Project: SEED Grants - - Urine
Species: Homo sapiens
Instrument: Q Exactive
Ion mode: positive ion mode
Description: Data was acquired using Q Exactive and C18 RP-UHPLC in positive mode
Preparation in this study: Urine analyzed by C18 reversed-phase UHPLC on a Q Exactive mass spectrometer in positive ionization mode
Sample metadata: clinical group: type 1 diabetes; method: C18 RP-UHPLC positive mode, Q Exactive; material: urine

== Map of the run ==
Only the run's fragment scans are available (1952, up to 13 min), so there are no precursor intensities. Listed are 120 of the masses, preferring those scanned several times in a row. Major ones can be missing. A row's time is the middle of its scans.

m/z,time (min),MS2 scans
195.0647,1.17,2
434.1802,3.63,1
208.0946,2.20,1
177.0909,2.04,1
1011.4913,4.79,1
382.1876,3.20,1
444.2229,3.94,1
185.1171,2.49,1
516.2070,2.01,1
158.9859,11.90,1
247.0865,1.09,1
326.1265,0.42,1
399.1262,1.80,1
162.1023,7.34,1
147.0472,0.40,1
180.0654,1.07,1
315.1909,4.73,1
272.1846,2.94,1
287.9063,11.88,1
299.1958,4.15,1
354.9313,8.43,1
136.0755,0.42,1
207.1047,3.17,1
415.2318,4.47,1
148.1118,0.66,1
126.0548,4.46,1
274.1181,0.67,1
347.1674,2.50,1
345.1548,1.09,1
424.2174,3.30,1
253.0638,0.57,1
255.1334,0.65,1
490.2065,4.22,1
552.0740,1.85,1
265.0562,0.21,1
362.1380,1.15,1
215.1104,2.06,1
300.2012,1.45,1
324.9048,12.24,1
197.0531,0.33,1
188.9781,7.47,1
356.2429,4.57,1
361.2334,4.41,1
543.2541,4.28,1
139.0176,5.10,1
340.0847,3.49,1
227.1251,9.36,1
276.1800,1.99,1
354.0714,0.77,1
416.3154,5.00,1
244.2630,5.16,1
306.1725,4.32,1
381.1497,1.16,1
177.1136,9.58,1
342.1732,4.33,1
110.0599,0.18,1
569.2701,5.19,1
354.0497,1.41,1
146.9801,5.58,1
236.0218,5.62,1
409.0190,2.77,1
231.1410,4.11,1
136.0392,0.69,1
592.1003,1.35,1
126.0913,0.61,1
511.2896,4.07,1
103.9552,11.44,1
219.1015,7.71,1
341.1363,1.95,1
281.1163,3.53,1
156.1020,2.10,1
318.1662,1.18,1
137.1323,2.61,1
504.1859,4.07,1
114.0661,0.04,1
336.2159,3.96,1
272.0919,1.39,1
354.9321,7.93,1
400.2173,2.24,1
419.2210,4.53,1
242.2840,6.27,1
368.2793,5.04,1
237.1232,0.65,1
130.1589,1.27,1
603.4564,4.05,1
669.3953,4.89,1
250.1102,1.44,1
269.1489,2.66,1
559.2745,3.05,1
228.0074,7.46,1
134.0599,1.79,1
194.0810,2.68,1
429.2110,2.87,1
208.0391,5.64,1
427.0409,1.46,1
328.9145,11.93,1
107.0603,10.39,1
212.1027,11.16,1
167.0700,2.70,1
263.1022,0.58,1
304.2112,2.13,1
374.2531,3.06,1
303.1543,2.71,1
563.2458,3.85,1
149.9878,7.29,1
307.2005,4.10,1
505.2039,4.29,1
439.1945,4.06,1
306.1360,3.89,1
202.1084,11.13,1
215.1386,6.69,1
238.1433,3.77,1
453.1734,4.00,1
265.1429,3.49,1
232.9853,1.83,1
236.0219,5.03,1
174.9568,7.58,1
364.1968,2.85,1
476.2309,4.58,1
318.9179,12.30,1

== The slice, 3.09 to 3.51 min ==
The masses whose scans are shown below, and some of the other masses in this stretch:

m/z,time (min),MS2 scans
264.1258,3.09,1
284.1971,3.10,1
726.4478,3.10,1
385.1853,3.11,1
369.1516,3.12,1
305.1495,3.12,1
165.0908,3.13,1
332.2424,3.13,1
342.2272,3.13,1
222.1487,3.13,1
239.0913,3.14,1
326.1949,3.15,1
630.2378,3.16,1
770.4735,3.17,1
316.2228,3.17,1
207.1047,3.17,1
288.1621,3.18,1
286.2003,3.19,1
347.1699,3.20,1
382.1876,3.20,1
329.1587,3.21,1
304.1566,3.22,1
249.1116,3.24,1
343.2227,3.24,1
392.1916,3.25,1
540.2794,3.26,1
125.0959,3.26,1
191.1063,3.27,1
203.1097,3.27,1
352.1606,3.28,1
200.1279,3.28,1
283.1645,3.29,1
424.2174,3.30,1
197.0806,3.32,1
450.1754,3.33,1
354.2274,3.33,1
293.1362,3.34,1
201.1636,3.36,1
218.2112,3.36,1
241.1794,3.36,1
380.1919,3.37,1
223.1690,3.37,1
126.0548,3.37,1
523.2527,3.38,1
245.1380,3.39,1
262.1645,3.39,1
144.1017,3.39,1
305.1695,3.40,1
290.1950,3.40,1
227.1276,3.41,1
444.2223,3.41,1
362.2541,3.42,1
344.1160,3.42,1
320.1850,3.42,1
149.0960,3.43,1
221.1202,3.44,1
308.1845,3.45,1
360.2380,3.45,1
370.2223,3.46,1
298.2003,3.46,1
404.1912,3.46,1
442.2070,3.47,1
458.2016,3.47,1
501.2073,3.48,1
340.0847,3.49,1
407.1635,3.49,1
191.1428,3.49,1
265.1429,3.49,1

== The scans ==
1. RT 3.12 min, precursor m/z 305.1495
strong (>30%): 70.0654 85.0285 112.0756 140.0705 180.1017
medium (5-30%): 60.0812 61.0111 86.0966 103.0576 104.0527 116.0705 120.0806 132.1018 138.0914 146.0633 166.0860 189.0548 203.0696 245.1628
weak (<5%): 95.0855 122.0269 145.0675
C16H21N2O4+; most likely C16H20N2O4 as [M+H]+. No structure assigned. Likely class: Carboxylic acids and derivatives. This scan alone may not settle the call.
Fragment ions: m/z 60.0812 C3H10N+; m/z 70.0654 C4H8N+; m/z 85.0285 C4H5O2+; m/z 86.0966 C5H12N+; m/z 95.0855 C7H11+; m/z 112.0756 C6H10NO+; m/z 116.0705 C5H10NO2+; m/z 120.0806 C8H10N+; m/z 132.1018 C6H14NO2+; m/z 138.0914 C8H12NO+; m/z 140.0705 C7H10NO2+; m/z 166.0860 C9H12NO2+; m/z 180.1017 C10H14NO2+; m/z 189.0548 C11H9O3+; m/z 203.0696 C12H11O3+
Ranked candidates for C16H20N2O4 [M+H]+: CC(=O)N1CCCC1C(=O)NC(Cc1ccccc1)C(=O)O, p=0.15; CC(=O)NC(Cc1ccccc1)C(=O)N1CCCC1C(=O)O, p=0.04; none of these, p=0.81

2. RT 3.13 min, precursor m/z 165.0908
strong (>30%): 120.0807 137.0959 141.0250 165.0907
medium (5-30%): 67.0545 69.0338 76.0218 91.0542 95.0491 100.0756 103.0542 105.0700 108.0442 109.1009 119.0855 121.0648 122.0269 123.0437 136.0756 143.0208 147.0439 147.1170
Mass differences fit CO to 137.0959, C3H6 to 123.0437, CH2O2 to 119.0855, C2H4O2 to 105.0700. Small ions: 137.0959 C9H13O+, 136.0756 C8H10NO+, 121.0648 C8H9O+, 120.0807 C8H10N+, 119.0855 C9H11+, 109.1009 C8H13+, 108.0442 C6H6NO+, 105.0700 C8H9+, 103.0542 C8H7+, 95.0491 C6H7O+, 91.0542 C7H7+, 69.0338 C4H5O+, 67.0545 C5H7+. Commonly read as 120.0807 (phenylalanine immonium), though other structures fit. Formula: undetermined. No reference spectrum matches.

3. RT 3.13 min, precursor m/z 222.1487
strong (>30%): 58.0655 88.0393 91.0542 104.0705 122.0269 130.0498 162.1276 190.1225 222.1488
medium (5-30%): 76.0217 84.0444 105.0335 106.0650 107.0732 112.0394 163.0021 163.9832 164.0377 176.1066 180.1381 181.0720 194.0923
Tentative composition C13H20NO2+.
Fragment ions: m/z 58.0655 C3H8N+; m/z 84.0444 C4H6NO+; m/z 88.0393 C3H6NO2+; m/z 91.0542 C7H7+; m/z 104.0705 C4H10NO2+; m/z 105.0335 C7H5O+; m/z 106.0650 C7H8N+; m/z 112.0394 C5H6NO2+; m/z 162.1276 C11H16N+ loss of C2H4O2; m/z 176.1066 C11H14NO+ loss of C2H6O; m/z 180.1381 C11H18NO+ loss of C2H2O; m/z 190.1225 C12H16NO+ loss of CH4O; m/z 222.1488 C13H20NO2+ precursor

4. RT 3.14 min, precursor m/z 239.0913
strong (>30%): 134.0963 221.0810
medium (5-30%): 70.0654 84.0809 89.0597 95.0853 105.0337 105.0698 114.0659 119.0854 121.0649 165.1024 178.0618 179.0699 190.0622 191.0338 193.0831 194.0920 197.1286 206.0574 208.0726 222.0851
Mass differences fit H2O to 221.0810. Small ions: 165.1024 C9H13N2O+, 134.0963 C9H12N+, 121.0649 C8H9O+, 119.0854 C9H11+, 114.0659 C4H8N3O+, 105.0698 C8H9+, 95.0853 C7H11+, 89.0597 C4H9O2+, 84.0809 C5H10N+, 70.0654 C4H8N+. Commonly read as 89.0597 (polyethylene glycol unit), 70.0654 (proline immonium), though other structures fit. Formula: undetermined. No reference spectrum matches.

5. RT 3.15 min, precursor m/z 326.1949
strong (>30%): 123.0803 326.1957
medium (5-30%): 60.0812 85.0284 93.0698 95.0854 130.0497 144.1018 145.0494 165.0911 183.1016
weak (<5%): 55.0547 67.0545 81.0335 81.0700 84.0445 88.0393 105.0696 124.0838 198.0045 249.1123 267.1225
A weak lead: CAR 10:3;O, C17H27NO5, [M+H]+.
Fragment ions: m/z 60.0812 C3H10N+; m/z 67.0545 C5H7+; m/z 85.0284 C4H5O2+; m/z 93.0698 C7H9+; m/z 95.0854 C7H11+; m/z 123.0803 C8H11O+; m/z 130.0497 C5H8NO3+; m/z 144.1018 C7H14NO2+; m/z 145.0494 C6H9O4+; m/z 165.0911 C10H13O2+; m/z 183.1016 C10H15O3+; m/z 326.1957 C17H28NO5+ precursor

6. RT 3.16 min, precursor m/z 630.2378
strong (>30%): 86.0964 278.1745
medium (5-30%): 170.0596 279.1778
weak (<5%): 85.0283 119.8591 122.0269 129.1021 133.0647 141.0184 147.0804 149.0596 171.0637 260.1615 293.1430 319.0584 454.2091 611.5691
Tentative composition C28H40NO15+.
Fragment ions: m/z 86.0964 C5H12N+; m/z 170.0596 C11H8NO+; m/z 278.1745 C16H24NO3+

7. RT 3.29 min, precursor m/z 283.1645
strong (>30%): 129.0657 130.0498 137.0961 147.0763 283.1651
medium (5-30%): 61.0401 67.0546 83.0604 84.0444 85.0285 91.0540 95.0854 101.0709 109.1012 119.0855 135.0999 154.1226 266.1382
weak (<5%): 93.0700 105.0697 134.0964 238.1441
The ion is C14H23N2O4+. Likely class: Carboxylic acids and derivatives.
Fragment ions: m/z 67.0546 C5H7+; m/z 83.0604 C4H7N2+; m/z 84.0444 C4H6NO+; m/z 85.0285 C4H5O2+; m/z 91.0540 C7H7+; m/z 93.0700 C7H9+; m/z 95.0854 C7H11+; m/z 101.0709 C4H9N2O+; m/z 105.0697 C8H9+; m/z 109.1012 C8H13+; m/z 119.0855 C9H11+; m/z 129.0657 C5H9N2O2+; m/z 130.0498 C5H8NO3+; m/z 134.0964 C9H12N+; m/z 137.0961 C9H13O+; m/z 147.0763 C5H11N2O3+; m/z 154.1226 C9H16NO+; m/z 238.1441 C13H20NO3+ loss of CH3NO; m/z 266.1382 C14H20NO4+ loss of NH3; m/z 283.1651 C14H23N2O4+ precursor

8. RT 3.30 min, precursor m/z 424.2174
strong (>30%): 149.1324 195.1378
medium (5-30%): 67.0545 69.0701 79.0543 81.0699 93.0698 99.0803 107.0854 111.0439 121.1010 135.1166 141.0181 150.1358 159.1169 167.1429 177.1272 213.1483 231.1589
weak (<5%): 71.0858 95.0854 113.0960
C18H34NO10+; most likely C18H30O10 as [M+NH4]+. No structure assigned.
Fragment ions: m/z 67.0545 C5H7+; m/z 69.0701 C5H9+; m/z 71.0858 C5H11+; m/z 79.0543 C6H7+; m/z 81.0699 C6H9+; m/z 93.0698 C7H9+; m/z 95.0854 C7H11+; m/z 99.0803 C6H11O+; m/z 107.0854 C8H11+; m/z 111.0439 C6H7O2+; m/z 121.1010 C9H13+; m/z 135.1166 C10H15+; m/z 141.0181 C6H5O4+; m/z 149.1324 C11H17+; m/z 159.1169 C12H15+; m/z 167.1429 C11H19O+; m/z 177.1272 C12H17O+; m/z 195.1378 C12H19O2+; m/z 213.1483 C12H21O3+; m/z 231.1589 C12H23O4+

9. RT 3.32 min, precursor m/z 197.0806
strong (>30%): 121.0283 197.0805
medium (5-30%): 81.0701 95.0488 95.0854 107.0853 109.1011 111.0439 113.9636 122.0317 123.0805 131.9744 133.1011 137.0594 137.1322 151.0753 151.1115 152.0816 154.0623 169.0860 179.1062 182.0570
C10H13O4+; most likely C10H12O4 as [M+H]+. No structure assigned.
Fragment ions: m/z 81.0701 C6H9+; m/z 95.0488 C6H7O+; m/z 95.0854 C7H11+; m/z 107.0853 C8H11+ loss of C2H2O4; m/z 109.1011 C8H13+ loss of C2O4; m/z 111.0439 C6H7O2+ loss of C4H6O2; m/z 121.0283 C7H5O2+ loss of C3H8O2; m/z 123.0805 C8H11O+ loss of C2H2O3; m/z 137.0594 C8H9O2+ loss of C2H4O2; m/z 151.0753 C9H11O2+ loss of CH2O2; m/z 154.0623 C8H10O3+•; m/z 169.0860 C9H13O3+ loss of CO; m/z 182.0570 C9H10O4+•; m/z 197.0805 C10H13O4+ precursor

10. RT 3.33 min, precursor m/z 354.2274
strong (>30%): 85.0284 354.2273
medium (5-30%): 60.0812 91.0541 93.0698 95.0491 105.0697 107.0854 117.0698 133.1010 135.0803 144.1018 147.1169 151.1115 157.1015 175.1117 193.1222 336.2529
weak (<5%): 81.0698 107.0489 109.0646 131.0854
CAR 12:3;O, C19H31NO5, [M+H]+; acylcarnitine by its class-specific fragments.
Fragment ions: m/z 60.0812 C3H10N+; m/z 81.0698 C6H9+; m/z 85.0284 C4H5O2+; m/z 91.0541 C7H7+; m/z 93.0698 C7H9+; m/z 95.0491 C6H7O+; m/z 105.0697 C8H9+; m/z 107.0489 C7H7O+; m/z 107.0854 C8H11+; m/z 109.0646 C7H9O+; m/z 117.0698 C9H9+; m/z 131.0854 C10H11+; m/z 133.1010 C10H13+; m/z 135.0803 C9H11O+; m/z 144.1018 C7H14NO2+; m/z 147.1169 C11H15+; m/z 151.1115 C10H15O+; m/z 157.1015 C12H13+; m/z 175.1117 C12H15O+; m/z 193.1222 C12H17O2+; m/z 354.2273 C19H32NO5+ precursor

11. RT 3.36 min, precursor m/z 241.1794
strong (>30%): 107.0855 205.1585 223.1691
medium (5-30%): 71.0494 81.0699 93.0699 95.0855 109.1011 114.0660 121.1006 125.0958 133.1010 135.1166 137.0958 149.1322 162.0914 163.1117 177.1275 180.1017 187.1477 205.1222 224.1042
The ion is C14H25O3+.
Fragment ions: m/z 71.0494 C4H7O+; m/z 81.0699 C6H9+; m/z 93.0699 C7H9+; m/z 95.0855 C7H11+; m/z 107.0855 C8H11+; m/z 109.1011 C8H13+; m/z 121.1006 C9H13+; m/z 125.0958 C8H13O+; m/z 135.1166 C10H15+; m/z 137.0958 C9H13O+; m/z 149.1322 C11H17+ loss of C3H8O3; m/z 163.1117 C11H15O+; m/z 177.1275 C12H17O+; m/z 187.1477 C14H19+ loss of 3 H2O; m/z 205.1585 C14H21O+ loss of 2 H2O; m/z 223.1691 C14H23O2+ loss of H2O

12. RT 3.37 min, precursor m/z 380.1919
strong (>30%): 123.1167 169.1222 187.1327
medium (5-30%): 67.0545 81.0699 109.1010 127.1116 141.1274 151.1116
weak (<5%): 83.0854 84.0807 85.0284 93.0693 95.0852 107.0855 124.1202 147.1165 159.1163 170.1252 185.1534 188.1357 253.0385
C16H30NO9+; most likely C16H26O9 as [M+NH4]+. No structure assigned.
Fragment ions: m/z 67.0545 C5H7+; m/z 81.0699 C6H9+; m/z 109.1010 C8H13+; m/z 123.1167 C9H15+; m/z 127.1116 C8H15O+; m/z 141.1274 C9H17O+; m/z 151.1116 C10H15O+; m/z 169.1222 C10H17O2+; m/z 187.1327 C10H19O3+

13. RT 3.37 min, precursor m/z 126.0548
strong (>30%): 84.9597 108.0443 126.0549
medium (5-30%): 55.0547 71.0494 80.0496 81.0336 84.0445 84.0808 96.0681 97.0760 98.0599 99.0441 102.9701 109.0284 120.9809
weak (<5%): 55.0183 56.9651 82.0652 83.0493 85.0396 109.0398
C6H8NO2+; most likely C6H7NO2 as [M+H]+. No structure assigned.
Fragment ions: m/z 55.0183 C3H3O+ loss of C3H5NO; m/z 55.0547 C4H7+ loss of C2HNO2; m/z 71.0494 C4H7O+ loss of C2HNO; m/z 80.0496 C5H6N+ loss of CH2O2; m/z 81.0336 C5H5O+ loss of CH3NO; m/z 82.0652 C5H8N+ loss of CO2; m/z 83.0493 C5H7O+ loss of HNCO; m/z 84.0445 C4H6NO+ loss of C2H2O; m/z 98.0599 C5H8NO+ loss of CO; m/z 99.0441 C5H7O2+ loss of HCN; m/z 108.0443 C6H6NO+ loss of H2O; m/z 109.0284 C6H5O2+ loss of NH3; m/z 126.0549 C6H8NO2+ precursor
Ranked candidates for C6H7NO2 [M+H]+: 4-aminobenzene-1,3-diol, Nc1ccc(O)cc1O, p=0.14; 4-Aminocatechol, Nc1ccc(O)c(O)c1, p=0.12; 3-aminobenzene-1,2-diol, Nc1cccc(O)c1O, p=0.07; 2-aminobenzene-1,3-diol, Nc1c(O)cccc1O, p=0.05; aminohydroquinone, Nc1cc(O)ccc1O, p=0.04; none of these, p=0.58

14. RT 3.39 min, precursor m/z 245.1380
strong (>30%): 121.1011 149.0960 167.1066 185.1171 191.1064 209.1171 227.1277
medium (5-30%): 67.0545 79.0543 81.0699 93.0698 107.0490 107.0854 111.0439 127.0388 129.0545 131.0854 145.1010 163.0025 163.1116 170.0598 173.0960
C12H21O5+; most likely C12H20O5 as [M+H]+. No structure assigned.
Fragment ions: m/z 67.0545 C5H7+; m/z 79.0543 C6H7+; m/z 81.0699 C6H9+; m/z 93.0698 C7H9+; m/z 107.0490 C7H7O+; m/z 107.0854 C8H11+; m/z 111.0439 C6H7O2+; m/z 121.1011 C9H13+; m/z 127.0388 C6H7O3+; m/z 129.0545 C6H9O3+; m/z 131.0854 C10H11+; m/z 145.1010 C11H13+; m/z 149.0960 C10H13O+; m/z 163.1116 C11H15O+; m/z 167.1066 C10H15O2+ loss of C2H6O3; m/z 173.0960 C12H13O+; m/z 185.1171 C10H17O3+ loss of C2H4O2; m/z 191.1064 C12H15O2+ loss of 3 H2O; m/z 209.1171 C12H17O3+ loss of 2 H2O; m/z 227.1277 C12H19O4+ loss of H2O
Ranked candidates for C12H20O5 [M+H]+: 6-[5-(carboxymethyl)oxolan-2-yl]hexanoic acid, O=C(O)CCCCCC1CCC(CC(=O)O)O1, p=0.11; none of these, p=0.89

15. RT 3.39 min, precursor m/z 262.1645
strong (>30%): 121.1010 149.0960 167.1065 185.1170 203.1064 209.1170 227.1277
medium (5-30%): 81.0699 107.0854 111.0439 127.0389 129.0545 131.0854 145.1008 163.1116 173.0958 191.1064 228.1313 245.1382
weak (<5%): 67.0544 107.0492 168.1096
Elutes with scan 14, and the two masses fit one molecule, C12H20O5, as [M+H]+ there and [M+NH4]+ here. The ion is then C12H24NO5+.
Fragment ions: m/z 81.0699 C6H9+; m/z 107.0492 C7H7O+; m/z 107.0854 C8H11+; m/z 111.0439 C6H7O2+; m/z 121.1010 C9H13+; m/z 131.0854 C10H11+; m/z 145.1008 C11H13+; m/z 149.0960 C10H13O+; m/z 163.1116 C11H15O+; m/z 167.1065 C10H15O2+; m/z 185.1170 C10H17O3+ loss of C2H7NO2; m/z 191.1064 C12H15O2+; m/z 209.1170 C12H17O3+ loss of 2 H2O + NH3; m/z 227.1277 C12H19O4+ loss of H2O + NH3

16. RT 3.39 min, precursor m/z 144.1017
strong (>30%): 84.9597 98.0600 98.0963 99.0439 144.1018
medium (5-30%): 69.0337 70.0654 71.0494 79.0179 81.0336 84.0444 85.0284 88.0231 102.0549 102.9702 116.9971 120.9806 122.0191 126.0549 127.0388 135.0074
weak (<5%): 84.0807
The ion is C7H14NO2+.
Fragment ions: m/z 69.0337 C4H5O+ loss of C3H9NO; m/z 70.0654 C4H8N+ loss of C3H6O2; m/z 71.0494 C4H7O+ loss of C3H7NO; m/z 79.0179 C5H3O+; m/z 81.0336 C5H5O+; m/z 84.0444 C4H6NO+ loss of C3H8O; m/z 84.0807 C5H10N+ loss of C2H4O2; m/z 85.0284 C4H5O2+ loss of C3H9N; m/z 98.0600 C5H8NO+ loss of C2H6O; m/z 98.0963 C6H12N+ loss of CH2O2; m/z 99.0439 C5H7O2+ loss of C2H7N; m/z 102.0549 C4H8NO2+ loss of C3H6; m/z 144.1018 C7H14NO2+ precursor

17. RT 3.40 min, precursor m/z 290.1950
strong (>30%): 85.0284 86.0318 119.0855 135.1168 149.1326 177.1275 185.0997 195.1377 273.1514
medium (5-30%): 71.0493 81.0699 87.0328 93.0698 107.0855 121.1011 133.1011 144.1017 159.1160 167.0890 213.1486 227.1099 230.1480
Fragments are those of a acylcarnitine. Mass fits CAR 7:0;O, C14H27NO5, as [M+H]+. Only the carbons, unsaturation and extra oxygens of the chain are known.
Fragment ions: m/z 71.0493 C4H7O+; m/z 81.0699 C6H9+; m/z 85.0284 C4H5O2+; m/z 93.0698 C7H9+; m/z 107.0855 C8H11+; m/z 119.0855 C9H11+; m/z 121.1011 C9H13+; m/z 133.1011 C10H13+; m/z 135.1168 C10H15+; m/z 144.1017 C7H14NO2+; m/z 149.1326 C11H17+; m/z 159.1160 C12H15+; m/z 177.1275 C12H17O+; m/z 195.1377 C12H19O2+; m/z 213.1486 C12H21O3+ loss of C2H7NO2

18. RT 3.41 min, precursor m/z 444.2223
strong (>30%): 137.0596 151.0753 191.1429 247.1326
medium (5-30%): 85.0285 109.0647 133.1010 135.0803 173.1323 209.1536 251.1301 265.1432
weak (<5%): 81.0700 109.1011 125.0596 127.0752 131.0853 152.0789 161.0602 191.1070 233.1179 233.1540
C21H34NO9+; most likely C21H30O9 as [M+NH4]+. No structure assigned.
Fragment ions: m/z 85.0285 C4H5O2+; m/z 109.0647 C7H9O+; m/z 109.1011 C8H13+; m/z 127.0752 C7H11O2+; m/z 133.1010 C10H13+; m/z 135.0803 C9H11O+; m/z 137.0596 C8H9O2+; m/z 151.0753 C9H11O2+; m/z 161.0602 C10H9O2+; m/z 173.1323 C13H17+; m/z 191.1070 C12H15O2+; m/z 191.1429 C13H19O+; m/z 209.1536 C13H21O2+; m/z 247.1326 C15H19O3+; m/z 265.1432 C15H21O4+
Ranked candidates for C21H30O9 [M+NH4]+: gamma-CEHC Glc, Cc1c(OC2OC(CO)C(O)C(O)C2O)cc2c(c1C)OC(C)(CCC(=O)O)CC2, p=0.37; none of these, p=0.63

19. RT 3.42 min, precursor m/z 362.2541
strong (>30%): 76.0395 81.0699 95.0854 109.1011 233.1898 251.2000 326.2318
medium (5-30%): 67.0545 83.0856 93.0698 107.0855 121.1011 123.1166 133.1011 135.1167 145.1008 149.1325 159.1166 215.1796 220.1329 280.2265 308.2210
C18H36NO6+; most likely C18H35NO6 as [M+H]+. No structure assigned. Likely class: Carboxylic acids and derivatives.
Fragment ions: m/z 67.0545 C5H7+; m/z 76.0395 C2H6NO2+; m/z 81.0699 C6H9+; m/z 83.0856 C6H11+; m/z 93.0698 C7H9+; m/z 95.0854 C7H11+; m/z 107.0855 C8H11+; m/z 109.1011 C8H13+; m/z 121.1011 C9H13+; m/z 123.1166 C9H15+; m/z 133.1011 C10H13+; m/z 135.1167 C10H15+; m/z 145.1008 C11H13+; m/z 149.1325 C11H17+; m/z 159.1166 C12H15+; m/z 215.1796 C16H23+; m/z 233.1898 C16H25O+; m/z 251.2000 C16H27O2+; m/z 280.2265 C17H30NO2+; m/z 308.2210 C18H30NO3+ loss of 3 H2O; m/z 326.2318 C18H32NO4+ loss of 2 H2O
Ranked candidates for C18H35NO6 [M+H]+: O=C(O)CNC(=O)CCCCCCCC(O)C(O)CCCCCCO (in silico), p=0.16; none of these, p=0.84

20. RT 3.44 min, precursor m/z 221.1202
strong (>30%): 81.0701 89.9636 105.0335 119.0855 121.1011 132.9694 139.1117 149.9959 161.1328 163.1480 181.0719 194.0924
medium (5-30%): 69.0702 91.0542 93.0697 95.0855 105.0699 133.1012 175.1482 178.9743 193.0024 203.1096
Tentative composition C10H21O3S+. Another ion of the same compound would help confirm this.

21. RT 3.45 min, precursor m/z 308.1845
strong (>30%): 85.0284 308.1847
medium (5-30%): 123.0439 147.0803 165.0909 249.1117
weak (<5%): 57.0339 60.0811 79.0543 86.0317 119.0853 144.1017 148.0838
The ion is C17H26NO4+.
Fragment ions: m/z 85.0284 C4H5O2+; m/z 123.0439 C7H7O2+; m/z 147.0803 C10H11O+; m/z 165.0909 C10H13O2+; m/z 249.1117 C14H17O4+ loss of C3H9N; m/z 308.1847 C17H26NO4+ precursor

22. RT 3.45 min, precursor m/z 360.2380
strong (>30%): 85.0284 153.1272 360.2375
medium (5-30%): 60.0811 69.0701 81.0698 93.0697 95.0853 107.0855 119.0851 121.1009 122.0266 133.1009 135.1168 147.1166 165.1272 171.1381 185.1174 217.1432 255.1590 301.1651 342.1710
Fragments are those of a acylcarnitine. Mass fits CAR 11:1;O2, C18H33NO6, as [M+H]+. Only the carbons, unsaturation and extra oxygens of the chain are known.
Fragment ions: m/z 60.0811 C3H10N+; m/z 69.0701 C5H9+; m/z 81.0698 C6H9+; m/z 85.0284 C4H5O2+; m/z 93.0697 C7H9+; m/z 95.0853 C7H11+; m/z 107.0855 C8H11+; m/z 119.0851 C9H11+; m/z 121.1009 C9H13+; m/z 133.1009 C10H13+; m/z 135.1168 C10H15+; m/z 147.1166 C11H15+; m/z 153.1272 C10H17O+; m/z 165.1272 C11H17O+; m/z 171.1381 C10H19O2+; m/z 185.1174 C10H17O3+; m/z 217.1432 C11H21O4+; m/z 255.1590 C14H23O4+; m/z 301.1651 C15H25O6+ loss of C3H9N; m/z 360.2375 C18H34NO6+ precursor

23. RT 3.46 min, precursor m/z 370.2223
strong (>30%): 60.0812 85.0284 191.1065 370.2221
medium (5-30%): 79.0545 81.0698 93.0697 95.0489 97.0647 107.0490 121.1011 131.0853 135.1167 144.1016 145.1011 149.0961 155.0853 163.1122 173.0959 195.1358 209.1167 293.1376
Fragments are those of a acylcarnitine. Mass fits CAR 12:3;O2, C19H31NO6, as [M+H]+.
Fragment ions: m/z 60.0812 C3H10N+; m/z 79.0545 C6H7+; m/z 81.0698 C6H9+; m/z 85.0284 C4H5O2+; m/z 93.0697 C7H9+; m/z 95.0489 C6H7O+; m/z 97.0647 C6H9O+; m/z 107.0490 C7H7O+; m/z 121.1011 C9H13+; m/z 131.0853 C10H11+; m/z 135.1167 C10H15+; m/z 144.1016 C7H14NO2+; m/z 145.1011 C11H13+; m/z 149.0961 C10H13O+; m/z 155.0853 C12H11+; m/z 163.1122 C11H15O+; m/z 173.0959 C12H13O+; m/z 191.1065 C12H15O2+; m/z 209.1167 C12H17O3+; m/z 293.1376 C16H21O5+; m/z 370.2221 C19H32NO6+ precursor

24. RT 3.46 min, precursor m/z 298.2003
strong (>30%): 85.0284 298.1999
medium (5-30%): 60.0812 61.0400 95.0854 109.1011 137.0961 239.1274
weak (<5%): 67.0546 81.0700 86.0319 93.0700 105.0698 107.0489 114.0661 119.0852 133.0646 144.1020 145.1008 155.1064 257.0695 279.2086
Lipid: CAR 9:2 (C16H27NO4, [M+H]+).
Fragment ions: m/z 60.0812 C3H10N+; m/z 85.0284 C4H5O2+; m/z 95.0854 C7H11+; m/z 109.1011 C8H13+; m/z 137.0961 C9H13O+; m/z 239.1274 C13H19O4+ loss of C3H9N; m/z 298.1999 C16H28NO4+ precursor

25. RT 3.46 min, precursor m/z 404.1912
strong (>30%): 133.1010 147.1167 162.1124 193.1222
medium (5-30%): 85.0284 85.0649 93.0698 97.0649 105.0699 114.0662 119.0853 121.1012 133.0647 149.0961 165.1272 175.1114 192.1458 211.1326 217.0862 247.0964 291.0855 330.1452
The ion is C18H30NO9+.
Fragment ions: m/z 85.0284 C4H5O2+; m/z 85.0649 C5H9O+; m/z 93.0698 C7H9+; m/z 97.0649 C6H9O+; m/z 105.0699 C8H9+; m/z 119.0853 C9H11+; m/z 121.1012 C9H13+; m/z 133.0647 C9H9O+; m/z 133.1010 C10H13+; m/z 147.1167 C11H15+; m/z 149.0961 C10H13O+; m/z 162.1124 C7H16NO3+; m/z 165.1272 C11H17O+; m/z 175.1114 C12H15O+; m/z 193.1222 C12H17O2+; m/z 211.1326 C12H19O3+; m/z 217.0862 C13H13O3+; m/z 291.0855 C15H15O6+

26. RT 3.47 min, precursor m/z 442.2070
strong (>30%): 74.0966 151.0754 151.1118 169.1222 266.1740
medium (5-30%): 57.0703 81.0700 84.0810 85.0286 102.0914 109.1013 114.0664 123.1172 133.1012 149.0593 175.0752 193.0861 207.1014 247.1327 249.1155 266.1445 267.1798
Mass differences fit C6H8O6 to 266.1740. Small ions: 169.1222 C10H17O2+, 151.1118 C10H15O+, 133.1012 C10H13+, 123.1172 C9H15+, 109.1013 C8H13+, 102.0914 C5H12NO+, 85.0286 C4H5O2+, 84.0810 C5H10N+, 81.0700 C6H9+, 74.0966 C4H12N+, 57.0703 C4H9+. Commonly read as 84.0810 (lysine or pipecolate immonium), though other structures fit. Formula: undetermined. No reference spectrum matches.

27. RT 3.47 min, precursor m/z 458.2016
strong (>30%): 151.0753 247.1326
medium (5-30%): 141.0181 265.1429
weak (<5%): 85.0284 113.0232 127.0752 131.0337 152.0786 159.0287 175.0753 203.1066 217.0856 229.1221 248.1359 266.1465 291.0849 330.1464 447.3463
C21H32NO10+; most likely C21H28O10 as [M+NH4]+. No structure assigned.
Fragment ions: m/z 141.0181 C6H5O4+; m/z 151.0753 C9H11O2+; m/z 175.0753 C11H11O2+; m/z 247.1326 C15H19O3+; m/z 265.1429 C15H21O4+
Ranked candidates for C21H28O10 [M+NH4]+: gamma-CEHC glucuronide, Cc1c(OC2OC(C(=O)O)C(O)C(O)C2O)cc2c(c1C)OC(C)(CCC(=O)O)CC2, p=0.45; none of these, p=0.55

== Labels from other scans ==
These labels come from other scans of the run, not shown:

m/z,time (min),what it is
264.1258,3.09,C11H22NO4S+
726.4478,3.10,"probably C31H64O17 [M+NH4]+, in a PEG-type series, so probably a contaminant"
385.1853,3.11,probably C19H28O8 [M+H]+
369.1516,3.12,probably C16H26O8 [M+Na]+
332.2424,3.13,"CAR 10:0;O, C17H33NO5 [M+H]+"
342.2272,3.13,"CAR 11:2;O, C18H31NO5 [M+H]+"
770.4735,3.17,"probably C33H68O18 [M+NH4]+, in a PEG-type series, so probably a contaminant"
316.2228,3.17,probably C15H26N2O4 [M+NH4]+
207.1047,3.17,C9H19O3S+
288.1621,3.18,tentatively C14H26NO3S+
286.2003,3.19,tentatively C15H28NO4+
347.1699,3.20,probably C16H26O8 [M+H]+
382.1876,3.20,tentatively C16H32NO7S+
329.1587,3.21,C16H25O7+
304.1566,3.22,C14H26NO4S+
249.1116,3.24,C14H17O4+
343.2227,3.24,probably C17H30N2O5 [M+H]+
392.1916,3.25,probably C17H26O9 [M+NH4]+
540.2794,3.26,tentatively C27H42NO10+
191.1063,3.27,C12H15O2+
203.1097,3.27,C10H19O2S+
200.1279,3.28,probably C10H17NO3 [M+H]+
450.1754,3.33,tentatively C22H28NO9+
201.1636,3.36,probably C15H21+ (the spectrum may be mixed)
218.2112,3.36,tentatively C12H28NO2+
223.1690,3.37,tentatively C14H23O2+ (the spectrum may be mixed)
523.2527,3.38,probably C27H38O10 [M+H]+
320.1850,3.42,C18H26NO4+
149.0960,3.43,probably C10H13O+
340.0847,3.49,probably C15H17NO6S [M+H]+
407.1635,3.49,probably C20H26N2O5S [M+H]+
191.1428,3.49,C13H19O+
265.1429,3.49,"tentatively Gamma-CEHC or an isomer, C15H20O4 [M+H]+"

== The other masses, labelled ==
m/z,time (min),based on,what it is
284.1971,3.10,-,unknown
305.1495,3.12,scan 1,probably C16H20N2O4 [M+H]+
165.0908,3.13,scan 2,unknown
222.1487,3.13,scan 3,tentatively C13H20NO2+
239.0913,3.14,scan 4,unknown
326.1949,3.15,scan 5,"tentatively CAR 10:3;O, C17H27NO5 [M+H]+"
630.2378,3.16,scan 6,tentatively C28H40NO15+
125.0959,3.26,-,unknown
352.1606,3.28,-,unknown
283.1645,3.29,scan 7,C14H23N2O4+
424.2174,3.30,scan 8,probably C18H30O10 [M+NH4]+
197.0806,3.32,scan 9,probably C10H12O4 [M+H]+
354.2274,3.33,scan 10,"CAR 12:3;O, C19H31NO5 [M+H]+"
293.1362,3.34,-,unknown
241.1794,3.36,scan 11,C14H25O3+
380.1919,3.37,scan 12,probably C16H26O9 [M+NH4]+
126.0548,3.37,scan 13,probably C6H7NO2 [M+H]+
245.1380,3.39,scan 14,probably C12H20O5 [M+H]+
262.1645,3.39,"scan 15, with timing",probably [M+NH4]+ of the molecule that gives 245.1380 (C12H20O5)
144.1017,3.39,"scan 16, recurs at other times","C7H14NO2+ (perhaps background, or a peak's tail)"
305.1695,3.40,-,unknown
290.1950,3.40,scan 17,"CAR 7:0;O, C14H27NO5 [M+H]+"
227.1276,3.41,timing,probably [M+H-H2O]+ of the molecule that gives 245.1380 (C12H20O5)
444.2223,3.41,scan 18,probably C21H30O9 [M+NH4]+
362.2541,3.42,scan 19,probably C18H35NO6 [M+H]+
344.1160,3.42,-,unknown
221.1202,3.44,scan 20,tentatively C10H21O3S+
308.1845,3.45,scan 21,C17H26NO4+
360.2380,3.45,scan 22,"CAR 11:1;O2, C18H33NO6 [M+H]+"
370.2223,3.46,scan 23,"CAR 12:3;O2, C19H31NO6 [M+H]+"
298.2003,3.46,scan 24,"CAR 9:2, C16H27NO4 [M+H]+"
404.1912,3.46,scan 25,C18H30NO9+
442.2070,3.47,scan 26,unknown
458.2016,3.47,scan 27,probably C21H28O10 [M+NH4]+
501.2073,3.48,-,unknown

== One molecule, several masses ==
- At 3.39 min, 3 masses probably come from one molecule, C12H20O5: 245.1380 [M+H]+, 262.1645 [M+NH4]+ and 227.1276 [M+H-H2O]+.